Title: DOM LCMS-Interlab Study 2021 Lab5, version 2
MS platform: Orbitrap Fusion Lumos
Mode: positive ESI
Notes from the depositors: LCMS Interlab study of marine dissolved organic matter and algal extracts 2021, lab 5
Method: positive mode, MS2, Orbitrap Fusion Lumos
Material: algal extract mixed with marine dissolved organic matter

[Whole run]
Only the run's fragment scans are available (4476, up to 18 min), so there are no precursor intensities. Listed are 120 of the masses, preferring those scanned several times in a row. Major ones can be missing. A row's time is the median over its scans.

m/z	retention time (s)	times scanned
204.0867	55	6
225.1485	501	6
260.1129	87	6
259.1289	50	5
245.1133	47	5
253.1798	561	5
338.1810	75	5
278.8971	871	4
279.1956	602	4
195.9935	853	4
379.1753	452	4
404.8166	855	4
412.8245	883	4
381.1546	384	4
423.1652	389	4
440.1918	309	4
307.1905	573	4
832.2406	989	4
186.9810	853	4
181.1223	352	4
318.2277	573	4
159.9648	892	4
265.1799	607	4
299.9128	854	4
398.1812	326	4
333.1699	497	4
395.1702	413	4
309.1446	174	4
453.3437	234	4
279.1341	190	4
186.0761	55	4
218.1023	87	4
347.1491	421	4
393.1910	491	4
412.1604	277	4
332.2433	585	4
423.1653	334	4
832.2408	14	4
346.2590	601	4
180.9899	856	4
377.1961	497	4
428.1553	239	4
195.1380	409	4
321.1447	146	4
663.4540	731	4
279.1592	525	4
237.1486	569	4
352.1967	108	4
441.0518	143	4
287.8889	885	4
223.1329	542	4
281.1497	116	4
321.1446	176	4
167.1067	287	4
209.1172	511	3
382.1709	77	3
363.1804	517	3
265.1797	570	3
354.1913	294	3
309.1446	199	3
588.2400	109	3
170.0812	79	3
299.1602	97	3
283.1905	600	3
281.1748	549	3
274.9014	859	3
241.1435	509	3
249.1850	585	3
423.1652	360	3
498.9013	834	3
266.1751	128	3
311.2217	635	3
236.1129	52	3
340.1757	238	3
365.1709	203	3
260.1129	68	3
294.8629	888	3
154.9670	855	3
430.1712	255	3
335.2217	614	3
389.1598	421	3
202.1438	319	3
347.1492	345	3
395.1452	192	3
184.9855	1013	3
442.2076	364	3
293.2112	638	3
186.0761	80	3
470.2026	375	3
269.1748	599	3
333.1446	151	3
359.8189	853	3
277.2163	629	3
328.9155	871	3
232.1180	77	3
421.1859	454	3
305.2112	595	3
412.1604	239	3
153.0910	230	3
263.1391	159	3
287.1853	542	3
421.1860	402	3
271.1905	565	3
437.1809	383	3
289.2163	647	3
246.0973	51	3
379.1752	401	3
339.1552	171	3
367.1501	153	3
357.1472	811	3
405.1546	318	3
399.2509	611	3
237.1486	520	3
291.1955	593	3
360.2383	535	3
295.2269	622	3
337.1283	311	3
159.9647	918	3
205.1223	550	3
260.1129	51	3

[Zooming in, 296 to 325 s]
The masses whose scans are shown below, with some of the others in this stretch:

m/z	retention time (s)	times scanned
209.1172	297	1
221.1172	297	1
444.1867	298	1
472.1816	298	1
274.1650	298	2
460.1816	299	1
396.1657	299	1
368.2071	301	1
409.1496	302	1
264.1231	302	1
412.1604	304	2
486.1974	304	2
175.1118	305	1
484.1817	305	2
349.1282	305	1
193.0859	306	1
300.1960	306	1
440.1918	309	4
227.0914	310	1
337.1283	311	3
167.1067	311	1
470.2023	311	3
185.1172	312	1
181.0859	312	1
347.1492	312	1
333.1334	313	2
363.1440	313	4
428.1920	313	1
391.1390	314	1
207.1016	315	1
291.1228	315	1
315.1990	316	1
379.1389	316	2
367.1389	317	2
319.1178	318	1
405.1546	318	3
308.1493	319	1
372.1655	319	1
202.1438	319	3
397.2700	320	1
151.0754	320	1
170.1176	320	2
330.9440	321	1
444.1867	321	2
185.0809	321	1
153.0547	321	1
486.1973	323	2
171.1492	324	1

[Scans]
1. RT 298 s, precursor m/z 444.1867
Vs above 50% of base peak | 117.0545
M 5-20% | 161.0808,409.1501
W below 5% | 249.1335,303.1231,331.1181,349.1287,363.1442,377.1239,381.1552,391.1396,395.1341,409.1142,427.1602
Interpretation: Likely formula C20H26O10 ([M+NH4]+, ion C20H30NO10+). Confidence 0.86.
Annotated peaks:
117.0545 C5H9O3+
161.0808 C7H13O4+
427.1602 C20H27O10+ loss of NH3

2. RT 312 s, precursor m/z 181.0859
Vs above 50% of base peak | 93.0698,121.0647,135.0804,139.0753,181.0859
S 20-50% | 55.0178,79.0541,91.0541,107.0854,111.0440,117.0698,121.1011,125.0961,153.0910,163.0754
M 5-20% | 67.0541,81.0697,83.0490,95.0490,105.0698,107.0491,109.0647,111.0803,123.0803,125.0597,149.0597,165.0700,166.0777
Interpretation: Composition C10H13O3+; not identified further. Confidence 1.00.
Annotated peaks:
55.0178 C3H3O+
67.0541 C5H7+
79.0541 C6H7+
81.0697 C6H9+
83.0490 C5H7O+ loss of C5H6O2
91.0541 C7H7+ loss of C3H6O3
93.0698 C7H9+ loss of C3H4O3
95.0490 C6H7O+ loss of C4H6O2
105.0698 C8H9+ loss of C2H4O3
107.0491 C7H7O+ loss of C3H6O2
107.0854 C8H11+ loss of C2H2O3
109.0647 C7H9O+ loss of C3H4O2
111.0440 C6H7O2+ loss of C4H6O
111.0803 C7H11O+ loss of C3H2O2
117.0698 C9H9+ loss of CH2O2 + H2O
121.0647 C8H9O+ loss of C2H4O2
123.0803 C8H11O+ loss of C2H2O2
125.0597 C7H9O2+ loss of C3H4O
125.0961 C8H13O+ loss of C2O2
135.0804 C9H11O+ loss of CH2O2
139.0753 C8H11O2+ loss of C2H2O
149.0597 C9H9O2+ loss of CH4O
153.0910 C9H13O2+ loss of CO
163.0754 C10H11O2+ loss of H2O
181.0859 C10H13O3+ precursor

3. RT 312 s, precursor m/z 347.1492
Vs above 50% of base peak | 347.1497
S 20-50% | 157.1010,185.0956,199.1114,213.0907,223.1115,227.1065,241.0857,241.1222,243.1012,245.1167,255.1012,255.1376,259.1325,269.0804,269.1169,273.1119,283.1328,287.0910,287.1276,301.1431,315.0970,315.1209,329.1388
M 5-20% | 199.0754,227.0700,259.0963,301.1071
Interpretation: Likely formula C19H22O6 ([M+H]+, ion C19H23O6+). Confidence 0.86.
Annotated peaks:
157.1010 C12H13+
185.0956 C13H13O+
199.0754 C13H11O2+
199.1114 C14H15O+
213.0907 C14H13O2+
223.1115 C16H15O+
227.0700 C14H11O3+
227.1065 C15H15O2+
241.0857 C15H13O3+
241.1222 C16H17O2+
243.1012 C15H15O3+
245.1167 C15H17O3+
255.1012 C16H15O3+ loss of C3H8O3
255.1376 C17H19O2+ loss of C2H4O4
259.0963 C15H15O4+ loss of C4H8O2
259.1325 C16H19O3+ loss of C3H4O3
269.0804 C16H13O4+
269.1169 C17H17O3+ loss of C2H6O3
273.1119 C16H17O4+ loss of C3H6O2
283.1328 C18H19O3+ loss of CH2O2 + H2O
287.0910 C16H15O5+ loss of C3H8O
287.1276 C17H19O4+ loss of C2H4O2
301.1071 C17H17O5+ loss of C2H6O
301.1431 C18H21O4+ loss of CH2O2
329.1388 C19H21O5+ loss of H2O
347.1497 C19H23O6+ precursor

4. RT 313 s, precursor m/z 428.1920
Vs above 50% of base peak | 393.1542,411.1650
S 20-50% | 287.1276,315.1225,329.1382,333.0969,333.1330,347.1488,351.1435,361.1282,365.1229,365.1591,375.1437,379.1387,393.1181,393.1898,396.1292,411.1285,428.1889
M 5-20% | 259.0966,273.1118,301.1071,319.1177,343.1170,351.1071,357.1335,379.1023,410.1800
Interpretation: Composition C20H30NO9+; not identified further. Confidence 1.00.
Annotated peaks:
287.1276 C17H19O4+
301.1071 C17H17O5+
315.1225 C18H19O5+
319.1177 C17H19O6+
329.1382 C19H21O5+
333.0969 C17H17O7+
333.1330 C18H21O6+
343.1170 C19H19O6+
347.1488 C19H23O6+
351.1071 C17H19O8+
351.1435 C18H23O7+ loss of C2H7NO2
357.1335 C20H21O6+
361.1282 C19H21O7+
365.1229 C18H21O8+
365.1591 C19H25O7+ loss of CH5NO2
375.1437 C20H23O7+ loss of 2 H2O + NH3
379.1387 C19H23O8+
393.1542 C20H25O8+ loss of H2O + NH3
410.1800 C20H28NO8+ loss of H2O
411.1650 C20H27O9+ loss of NH3
428.1889 C20H30NO9+ precursor

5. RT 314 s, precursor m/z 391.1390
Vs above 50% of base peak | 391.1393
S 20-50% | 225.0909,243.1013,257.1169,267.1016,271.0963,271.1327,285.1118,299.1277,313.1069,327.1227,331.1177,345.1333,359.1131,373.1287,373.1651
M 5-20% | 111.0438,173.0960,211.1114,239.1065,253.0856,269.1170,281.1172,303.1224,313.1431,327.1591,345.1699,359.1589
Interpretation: Composition C20H23O8+; not identified further. Confidence 1.00.
Annotated peaks:
111.0438 C6H7O2+
173.0960 C12H13O+
211.1114 C15H15O+
225.0909 C15H13O2+
239.1065 C16H15O2+
243.1013 C15H15O3+
253.0856 C16H13O3+
257.1169 C16H17O3+
267.1016 C17H15O3+
269.1170 C17H17O3+
271.0963 C16H15O4+
271.1327 C17H19O3+
281.1172 C18H17O3+
285.1118 C17H17O4+
299.1277 C18H19O4+ loss of C2H4O4
303.1224 C17H19O5+ loss of C3H4O3
313.1069 C18H17O5+ loss of C2H6O3
313.1431 C19H21O4+ loss of CH2O4
327.1227 C19H19O5+ loss of CH2O2 + H2O
331.1177 C18H19O6+ loss of C2H4O2
345.1333 C19H21O6+ loss of CH2O2
373.1287 C20H21O7+ loss of H2O
391.1393 C20H23O8+ precursor

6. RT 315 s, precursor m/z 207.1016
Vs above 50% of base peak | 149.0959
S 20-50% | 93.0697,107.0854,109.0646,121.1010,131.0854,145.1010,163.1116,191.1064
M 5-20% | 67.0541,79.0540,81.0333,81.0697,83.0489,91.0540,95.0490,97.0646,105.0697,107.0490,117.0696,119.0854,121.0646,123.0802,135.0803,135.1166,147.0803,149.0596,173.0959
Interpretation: Composition C12H15O3+; not identified further. Confidence 0.98.
Annotated peaks:
67.0541 C5H7+
79.0540 C6H7+
81.0333 C5H5O+
81.0697 C6H9+
83.0489 C5H7O+
91.0540 C7H7+
93.0697 C7H9+
95.0490 C6H7O+
97.0646 C6H9O+
105.0697 C8H9+
107.0490 C7H7O+
107.0854 C8H11+
109.0646 C7H9O+ loss of C5H6O2
117.0696 C9H9+ loss of C3H6O3
119.0854 C9H11+ loss of C3H4O3
121.0646 C8H9O+ loss of C4H6O2
121.1010 C9H13+ loss of C3H2O3
123.0802 C8H11O+ loss of C4H4O2
131.0854 C10H11+ loss of C2H4O3
135.0803 C9H11O+ loss of C3H4O2
135.1166 C10H15+ loss of C2O3
145.1010 C11H13+ loss of CH2O3
147.0803 C10H11O+ loss of C2H4O2
149.0596 C9H9O2+ loss of C3H6O
149.0959 C10H13O+ loss of C2H2O2
163.1116 C11H15O+ loss of CO2

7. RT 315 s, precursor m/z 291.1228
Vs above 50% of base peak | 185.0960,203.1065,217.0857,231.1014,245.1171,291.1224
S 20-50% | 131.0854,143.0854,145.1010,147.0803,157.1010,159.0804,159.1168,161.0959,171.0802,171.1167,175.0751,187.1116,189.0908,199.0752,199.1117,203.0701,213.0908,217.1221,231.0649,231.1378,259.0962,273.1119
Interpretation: Composition C16H19O5+; not identified further. Confidence 1.00.
Annotated peaks:
131.0854 C10H11+
143.0854 C11H11+
145.1010 C11H13+
147.0803 C10H11O+
157.1010 C12H13+
159.0804 C11H11O+
159.1168 C12H15+
161.0959 C11H13O+
171.0802 C12H11O+
171.1167 C13H15+
175.0751 C11H11O2+
185.0960 C13H13O+
187.1116 C13H15O+
189.0908 C12H13O2+
199.0752 C13H11O2+ loss of C3H8O3
199.1117 C14H15O+ loss of C2H4O4
203.0701 C12H11O3+ loss of C4H8O2
203.1065 C13H15O2+ loss of C3H4O3
213.0908 C14H13O2+ loss of C2H6O3
217.0857 C13H13O3+ loss of C3H6O2
217.1221 C14H17O2+ loss of C2H2O3
231.0649 C13H11O4+ loss of C3H8O
231.1014 C14H15O3+ loss of C2H4O2
245.1171 C15H17O3+ loss of CH2O2
259.0962 C15H15O4+ loss of CH4O
273.1119 C16H17O4+ loss of H2O
291.1224 C16H19O5+ precursor

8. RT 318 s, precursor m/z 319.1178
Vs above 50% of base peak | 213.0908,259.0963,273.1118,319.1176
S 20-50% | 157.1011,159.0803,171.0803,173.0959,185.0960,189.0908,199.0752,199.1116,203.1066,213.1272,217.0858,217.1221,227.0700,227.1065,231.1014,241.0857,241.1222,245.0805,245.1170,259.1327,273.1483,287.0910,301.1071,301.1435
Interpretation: Composition C17H19O6+; not identified further. Confidence 0.98.
Annotated peaks:
157.1011 C12H13+
159.0803 C11H11O+
171.0803 C12H11O+
173.0959 C12H13O+
185.0960 C13H13O+
189.0908 C12H13O2+
199.0752 C13H11O2+
199.1116 C14H15O+
203.1066 C13H15O2+
213.0908 C14H13O2+
213.1272 C15H17O+
217.0858 C13H13O3+
217.1221 C14H17O2+
227.0700 C14H11O3+ loss of C3H8O3
227.1065 C15H15O2+ loss of C2H4O4
231.1014 C14H15O3+ loss of C3H4O3
241.0857 C15H13O3+ loss of C2H6O3
241.1222 C16H17O2+ loss of CH2O4
245.0805 C14H13O4+ loss of C3H6O2
245.1170 C15H17O3+ loss of C2H2O3
259.0963 C15H15O4+ loss of C2H4O2
273.1118 C16H17O4+ loss of CH2O2
287.0910 C16H15O5+ loss of CH4O
301.1071 C17H17O5+ loss of H2O
319.1176 C17H19O6+ precursor

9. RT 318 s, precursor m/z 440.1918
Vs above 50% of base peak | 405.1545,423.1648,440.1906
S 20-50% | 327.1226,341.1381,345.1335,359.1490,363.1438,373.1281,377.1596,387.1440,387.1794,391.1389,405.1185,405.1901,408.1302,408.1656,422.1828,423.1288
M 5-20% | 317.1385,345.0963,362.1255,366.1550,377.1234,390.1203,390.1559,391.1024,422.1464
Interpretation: Tentative composition C21H30NO9+. This ion alone may not settle the call. Confidence 0.68.
Annotated peaks:
317.1385 C18H21O5+
327.1226 C19H19O5+
341.1381 C20H21O5+
345.0963 C18H17O7+
345.1335 C19H21O6+
359.1490 C20H23O6+
363.1438 C19H23O7+ loss of C2H7NO2
366.1550 C18H24NO7+ loss of C3H6O2
373.1281 C20H21O7+
377.1234 C19H21O8+
377.1596 C20H25O7+ loss of CH5NO2
387.1440 C21H23O7+ loss of 2 H2O + NH3
391.1389 C20H23O8+
405.1545 C21H25O8+ loss of H2O + NH3
408.1656 C20H26NO8+ loss of CH4O
423.1648 C21H27O9+ loss of NH3
440.1906 C21H30NO9+ precursor

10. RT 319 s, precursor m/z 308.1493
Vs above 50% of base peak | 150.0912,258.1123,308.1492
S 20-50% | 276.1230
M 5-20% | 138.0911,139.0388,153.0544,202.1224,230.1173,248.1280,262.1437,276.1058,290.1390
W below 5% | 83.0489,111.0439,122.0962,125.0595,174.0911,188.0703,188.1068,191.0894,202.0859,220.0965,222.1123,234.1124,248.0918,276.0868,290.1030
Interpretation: Likely formula C16H21NO5 ([M+H]+, ion C16H22NO5+). Confidence 0.91.
Annotated peaks:
138.0911 C8H12NO+
139.0388 C7H7O3+
150.0912 C9H12NO+
153.0544 C8H9O3+
188.1068 C12H14NO+
202.1224 C13H16NO+
230.1173 C14H16NO2+ loss of C2H6O3
234.1124 C13H16NO3+ loss of C3H6O2
248.1280 C14H18NO3+ loss of C2H4O2
258.1123 C15H16NO3+
262.1437 C15H20NO3+ loss of CH2O2
276.1230 C15H18NO4+ loss of CH4O
290.1390 C16H20NO4+ loss of H2O
308.1492 C16H22NO5+ precursor

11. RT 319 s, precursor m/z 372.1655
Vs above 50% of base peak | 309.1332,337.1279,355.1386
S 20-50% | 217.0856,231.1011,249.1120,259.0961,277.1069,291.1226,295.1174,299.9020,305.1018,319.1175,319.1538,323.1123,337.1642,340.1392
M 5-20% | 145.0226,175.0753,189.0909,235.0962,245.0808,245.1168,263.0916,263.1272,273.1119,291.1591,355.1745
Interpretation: Composition C17H26NO8+; not identified further. Confidence 1.00.
Annotated peaks:
175.0753 C11H11O2+
189.0909 C12H13O2+
231.1011 C14H15O3+
235.0962 C13H15O4+
245.0808 C14H13O4+
245.1168 C15H17O3+
249.1120 C14H17O4+
259.0961 C15H15O4+
263.0916 C14H15O5+
263.1272 C15H19O4+
273.1119 C16H17O4+
277.1069 C15H17O5+
291.1226 C16H19O5+
295.1174 C15H19O6+ loss of C2H7NO2
305.1018 C16H17O6+
309.1332 C16H21O6+ loss of CH5NO2
319.1175 C17H19O6+ loss of 2 H2O + NH3
323.1123 C16H19O7+
337.1279 C17H21O7+ loss of H2O + NH3
340.1392 C16H22NO7+ loss of CH4O
355.1386 C17H23O8+ loss of NH3

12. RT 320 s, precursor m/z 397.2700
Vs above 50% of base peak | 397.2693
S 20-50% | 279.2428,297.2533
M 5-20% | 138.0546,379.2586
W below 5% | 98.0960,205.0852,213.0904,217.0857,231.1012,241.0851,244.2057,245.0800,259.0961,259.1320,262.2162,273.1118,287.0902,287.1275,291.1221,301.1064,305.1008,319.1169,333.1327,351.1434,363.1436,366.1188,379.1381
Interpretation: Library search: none. Ranked ion formulas (unconfirmed): C21H37N2O5+ 0.95. Top candidate: [M+H]+ of C21H36N2O5. If C21H37N2O5+: peaks explained: 379.2586 C21H35N2O4+, 297.2533 C17H33N2O2+, 279.2428 C17H31N2O+, 262.2162 C17H28NO+, 244.2057 C17H26N+, 217.0857 C13H13O3+, 213.0904 C14H13O2+, 205.0852 C12H13O3+, 138.0546 C7H8NO2+, 98.0960 C6H12N+. Losses from the precursor: H2O to 379.2586.

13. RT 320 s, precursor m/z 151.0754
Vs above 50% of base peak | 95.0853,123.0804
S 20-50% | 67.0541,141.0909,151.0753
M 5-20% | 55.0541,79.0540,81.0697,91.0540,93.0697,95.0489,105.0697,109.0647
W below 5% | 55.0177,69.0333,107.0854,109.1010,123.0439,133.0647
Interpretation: Likely formula C9H10O2 ([M+H]+, ion C9H11O2+). Confidence 0.70.
Structure candidates for C9H10O2 [M+H]+, most likely first:
2-Ethyl-4-(2-furanyl)-2-propenal, CCC(C=O)=Cc1ccco1 (0.12)
2-methyl-3-(3-methylfuran-2-yl)prop-2-enal, CC(C=O)=Cc1occc1C (0.06)
something else (0.82)
Annotated peaks:
55.0541 C4H7+ loss of C5H4O2
67.0541 C5H7+ loss of C4H4O2
79.0540 C6H7+ loss of C3H4O2
81.0697 C6H9+ loss of C3H2O2
91.0540 C7H7+ loss of C2H4O2
93.0697 C7H9+ loss of C2H2O2
95.0489 C6H7O+ loss of C3H4O
95.0853 C7H11+ loss of C2O2
105.0697 C8H9+ loss of CH2O2
109.0647 C7H9O+ loss of C2H2O
123.0804 C8H11O+ loss of CO
151.0753 C9H11O2+ precursor

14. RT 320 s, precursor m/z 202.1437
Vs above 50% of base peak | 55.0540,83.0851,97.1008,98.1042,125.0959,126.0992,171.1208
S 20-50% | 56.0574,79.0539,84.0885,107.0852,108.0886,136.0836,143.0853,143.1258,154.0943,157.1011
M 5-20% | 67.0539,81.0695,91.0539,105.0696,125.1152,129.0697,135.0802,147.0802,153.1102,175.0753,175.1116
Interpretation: Composition C10H20NO3+; not identified further. Confidence 0.91.
Annotated peaks:
55.0540 C4H7+
67.0539 C5H7+
79.0539 C6H7+
81.0695 C6H9+
83.0851 C6H11+
91.0539 C7H7+
97.1008 C7H13+
105.0696 C8H9+
107.0852 C8H11+
125.0959 C8H13O+ loss of C2H7NO2
135.0802 C9H11O+

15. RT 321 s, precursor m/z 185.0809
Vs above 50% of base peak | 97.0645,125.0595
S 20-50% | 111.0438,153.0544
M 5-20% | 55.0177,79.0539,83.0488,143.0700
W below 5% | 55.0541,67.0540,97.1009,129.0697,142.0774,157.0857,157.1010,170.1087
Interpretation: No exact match. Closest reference: 2,6-Dimethoxy-4-methylphenol, COc1cc(C)cc(OC)c1O ([M+H]+ 169.0859), shifted by +15.9949 (+O). 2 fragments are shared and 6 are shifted. So [M+H]+ of C9H12O4. The link is tentative.
Annotated peaks:
55.0177 C3H3O+
67.0540 C5H7+
79.0539 C6H7+
83.0488 C5H7O+
97.0645 C6H9O+ loss of C3H4O3
111.0438 C6H7O2+ loss of C3H6O2
125.0595 C7H9O2+ loss of C2H4O2
153.0544 C8H9O3+ loss of CH4O

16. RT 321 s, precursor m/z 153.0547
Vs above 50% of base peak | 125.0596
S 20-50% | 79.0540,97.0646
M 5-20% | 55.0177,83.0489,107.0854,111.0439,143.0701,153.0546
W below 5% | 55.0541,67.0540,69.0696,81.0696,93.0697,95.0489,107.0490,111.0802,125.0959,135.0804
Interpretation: Composition C8H9O3+; not identified further. Confidence 1.00.
Annotated peaks:
55.0177 C3H3O+ loss of C5H6O2
79.0540 C6H7+ loss of C2H2O3
83.0489 C5H7O+ loss of C3H2O2
97.0646 C6H9O+ loss of C2O2
111.0439 C6H7O2+ loss of C2H2O
125.0596 C7H9O2+ loss of CO
153.0546 C8H9O3+ precursor

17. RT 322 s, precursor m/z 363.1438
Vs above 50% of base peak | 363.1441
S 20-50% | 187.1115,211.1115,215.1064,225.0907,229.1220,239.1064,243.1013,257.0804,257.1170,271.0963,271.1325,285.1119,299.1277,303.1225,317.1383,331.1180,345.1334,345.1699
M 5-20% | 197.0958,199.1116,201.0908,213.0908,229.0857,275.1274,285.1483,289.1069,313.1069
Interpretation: Composition C19H23O7+; not identified further. Confidence 1.00.
Annotated peaks:
187.1115 C13H15O+
197.0958 C14H13O+
199.1116 C14H15O+
201.0908 C13H13O2+
211.1115 C15H15O+
213.0908 C14H13O2+
215.1064 C14H15O2+
225.0907 C15H13O2+
229.0857 C14H13O3+
229.1220 C15H17O2+
239.1064 C16H15O2+
243.1013 C15H15O3+
257.0804 C15H13O4+
257.1170 C16H17O3+
271.0963 C16H15O4+ loss of C3H8O3
271.1325 C17H19O3+ loss of C2H4O4
275.1274 C16H19O4+ loss of C3H4O3
285.1119 C17H17O4+ loss of C2H6O3
285.1483 C18H21O3+ loss of CH2O4
289.1069 C16H17O5+ loss of C3H6O2
299.1277 C18H19O4+ loss of CH2O2 + H2O
303.1225 C17H19O5+ loss of C2H4O2
313.1069 C18H17O5+
317.1383 C18H21O5+ loss of CH2O2
331.1180 C18H19O6+ loss of CH4O
345.1334 C19H21O6+ loss of H2O
363.1441 C19H23O7+ precursor

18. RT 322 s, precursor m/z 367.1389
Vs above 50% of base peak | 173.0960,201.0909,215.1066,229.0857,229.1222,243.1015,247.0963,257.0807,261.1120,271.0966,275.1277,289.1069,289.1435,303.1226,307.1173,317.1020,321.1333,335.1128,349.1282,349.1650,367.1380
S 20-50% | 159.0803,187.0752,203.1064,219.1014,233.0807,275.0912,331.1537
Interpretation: Composition C18H23O8+; not identified further. Confidence 1.00.
Annotated peaks:
159.0803 C11H11O+
173.0960 C12H13O+
187.0752 C12H11O2+
201.0909 C13H13O2+
203.1064 C13H15O2+
215.1066 C14H15O2+
219.1014 C13H15O3+
229.0857 C14H13O3+
229.1222 C15H17O2+
233.0807 C13H13O4+
243.1015 C15H15O3+
247.0963 C14H15O4+
257.0807 C15H13O4+
261.1120 C15H17O4+
271.0966 C16H15O4+
275.0912 C15H15O5+ loss of C3H8O3
275.1277 C16H19O4+ loss of C2H4O4
289.1069 C16H17O5+ loss of C2H6O3
289.1435 C17H21O4+ loss of CH2O4
303.1226 C17H19O5+ loss of CH2O2 + H2O
307.1173 C16H19O6+ loss of C2H4O2
317.1020 C17H17O6+
321.1333 C17H21O6+ loss of CH2O2
335.1128 C17H19O7+ loss of CH4O
349.1282 C18H21O7+ loss of H2O
367.1380 C18H23O8+ precursor

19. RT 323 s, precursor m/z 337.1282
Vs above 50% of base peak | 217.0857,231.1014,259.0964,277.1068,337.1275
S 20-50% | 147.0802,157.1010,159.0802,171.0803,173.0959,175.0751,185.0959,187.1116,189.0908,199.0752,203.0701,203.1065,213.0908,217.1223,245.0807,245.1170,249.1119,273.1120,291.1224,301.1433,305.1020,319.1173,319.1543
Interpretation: Composition C17H21O7+; not identified further. Confidence 0.99.
Annotated peaks:
147.0802 C10H11O+
157.1010 C12H13+
159.0802 C11H11O+
171.0803 C12H11O+
173.0959 C12H13O+
175.0751 C11H11O2+
185.0959 C13H13O+
187.1116 C13H15O+
189.0908 C12H13O2+
199.0752 C13H11O2+
203.0701 C12H11O3+
203.1065 C13H15O2+
213.0908 C14H13O2+
217.0857 C13H13O3+
217.1223 C14H17O2+
231.1014 C14H15O3+
245.0807 C14H13O4+ loss of C3H8O3
245.1170 C15H17O3+ loss of C2H4O4
249.1119 C14H17O4+ loss of C3H4O3
259.0964 C15H15O4+ loss of C2H6O3
273.1120 C16H17O4+ loss of CH2O2 + H2O
277.1068 C15H17O5+ loss of C2H4O2
291.1224 C16H19O5+ loss of CH2O2
305.1020 C16H17O6+ loss of CH4O
319.1173 C17H19O6+ loss of H2O
337.1275 C17H21O7+ precursor

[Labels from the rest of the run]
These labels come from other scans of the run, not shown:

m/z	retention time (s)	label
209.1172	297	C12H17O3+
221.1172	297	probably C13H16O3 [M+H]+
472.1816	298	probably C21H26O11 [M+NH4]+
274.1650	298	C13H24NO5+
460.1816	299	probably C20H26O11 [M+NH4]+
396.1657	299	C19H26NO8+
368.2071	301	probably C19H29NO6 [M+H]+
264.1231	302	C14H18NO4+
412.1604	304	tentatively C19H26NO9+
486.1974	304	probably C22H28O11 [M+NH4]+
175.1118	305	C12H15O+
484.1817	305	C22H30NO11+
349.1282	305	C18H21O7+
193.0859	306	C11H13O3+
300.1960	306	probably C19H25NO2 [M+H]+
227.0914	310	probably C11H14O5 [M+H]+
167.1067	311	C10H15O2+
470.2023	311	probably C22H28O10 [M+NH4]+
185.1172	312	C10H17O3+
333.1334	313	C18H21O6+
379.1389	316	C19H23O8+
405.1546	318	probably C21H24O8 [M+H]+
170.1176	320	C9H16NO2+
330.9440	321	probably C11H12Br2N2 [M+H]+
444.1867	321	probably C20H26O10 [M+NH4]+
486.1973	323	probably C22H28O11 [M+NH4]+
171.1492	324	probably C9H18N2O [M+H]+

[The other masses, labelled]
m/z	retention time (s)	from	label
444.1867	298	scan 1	probably C20H26O10 [M+NH4]+
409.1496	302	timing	probably [M+H-H2O]+ of the molecule that gives 444.1867 (C20H26O10)
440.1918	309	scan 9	tentatively C21H30NO9+
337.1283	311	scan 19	C17H21O7+
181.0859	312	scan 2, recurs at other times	C10H13O3+ (perhaps background, or a peak's tail)
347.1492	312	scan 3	probably C19H22O6 [M+H]+
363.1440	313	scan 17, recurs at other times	C19H23O7+ (perhaps background, or a peak's tail)
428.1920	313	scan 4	C20H30NO9+
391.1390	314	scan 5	C20H23O8+
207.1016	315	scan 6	C12H15O3+
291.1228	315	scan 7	C16H19O5+
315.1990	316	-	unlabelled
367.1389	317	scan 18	C18H23O8+
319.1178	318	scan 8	C17H19O6+
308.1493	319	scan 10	probably C16H21NO5 [M+H]+
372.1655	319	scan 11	C17H26NO8+
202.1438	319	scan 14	C10H20NO3+
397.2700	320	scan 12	unlabelled
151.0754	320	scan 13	probably C9H10O2 [M+H]+
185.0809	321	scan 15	probably C9H12O4 [M+H]+
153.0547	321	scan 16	C8H9O3+

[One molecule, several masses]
- At 298 s, 2 masses probably come from one molecule, C20H26O10: 444.1867 [M+NH4]+ and 409.1496 [M+H-H2O]+.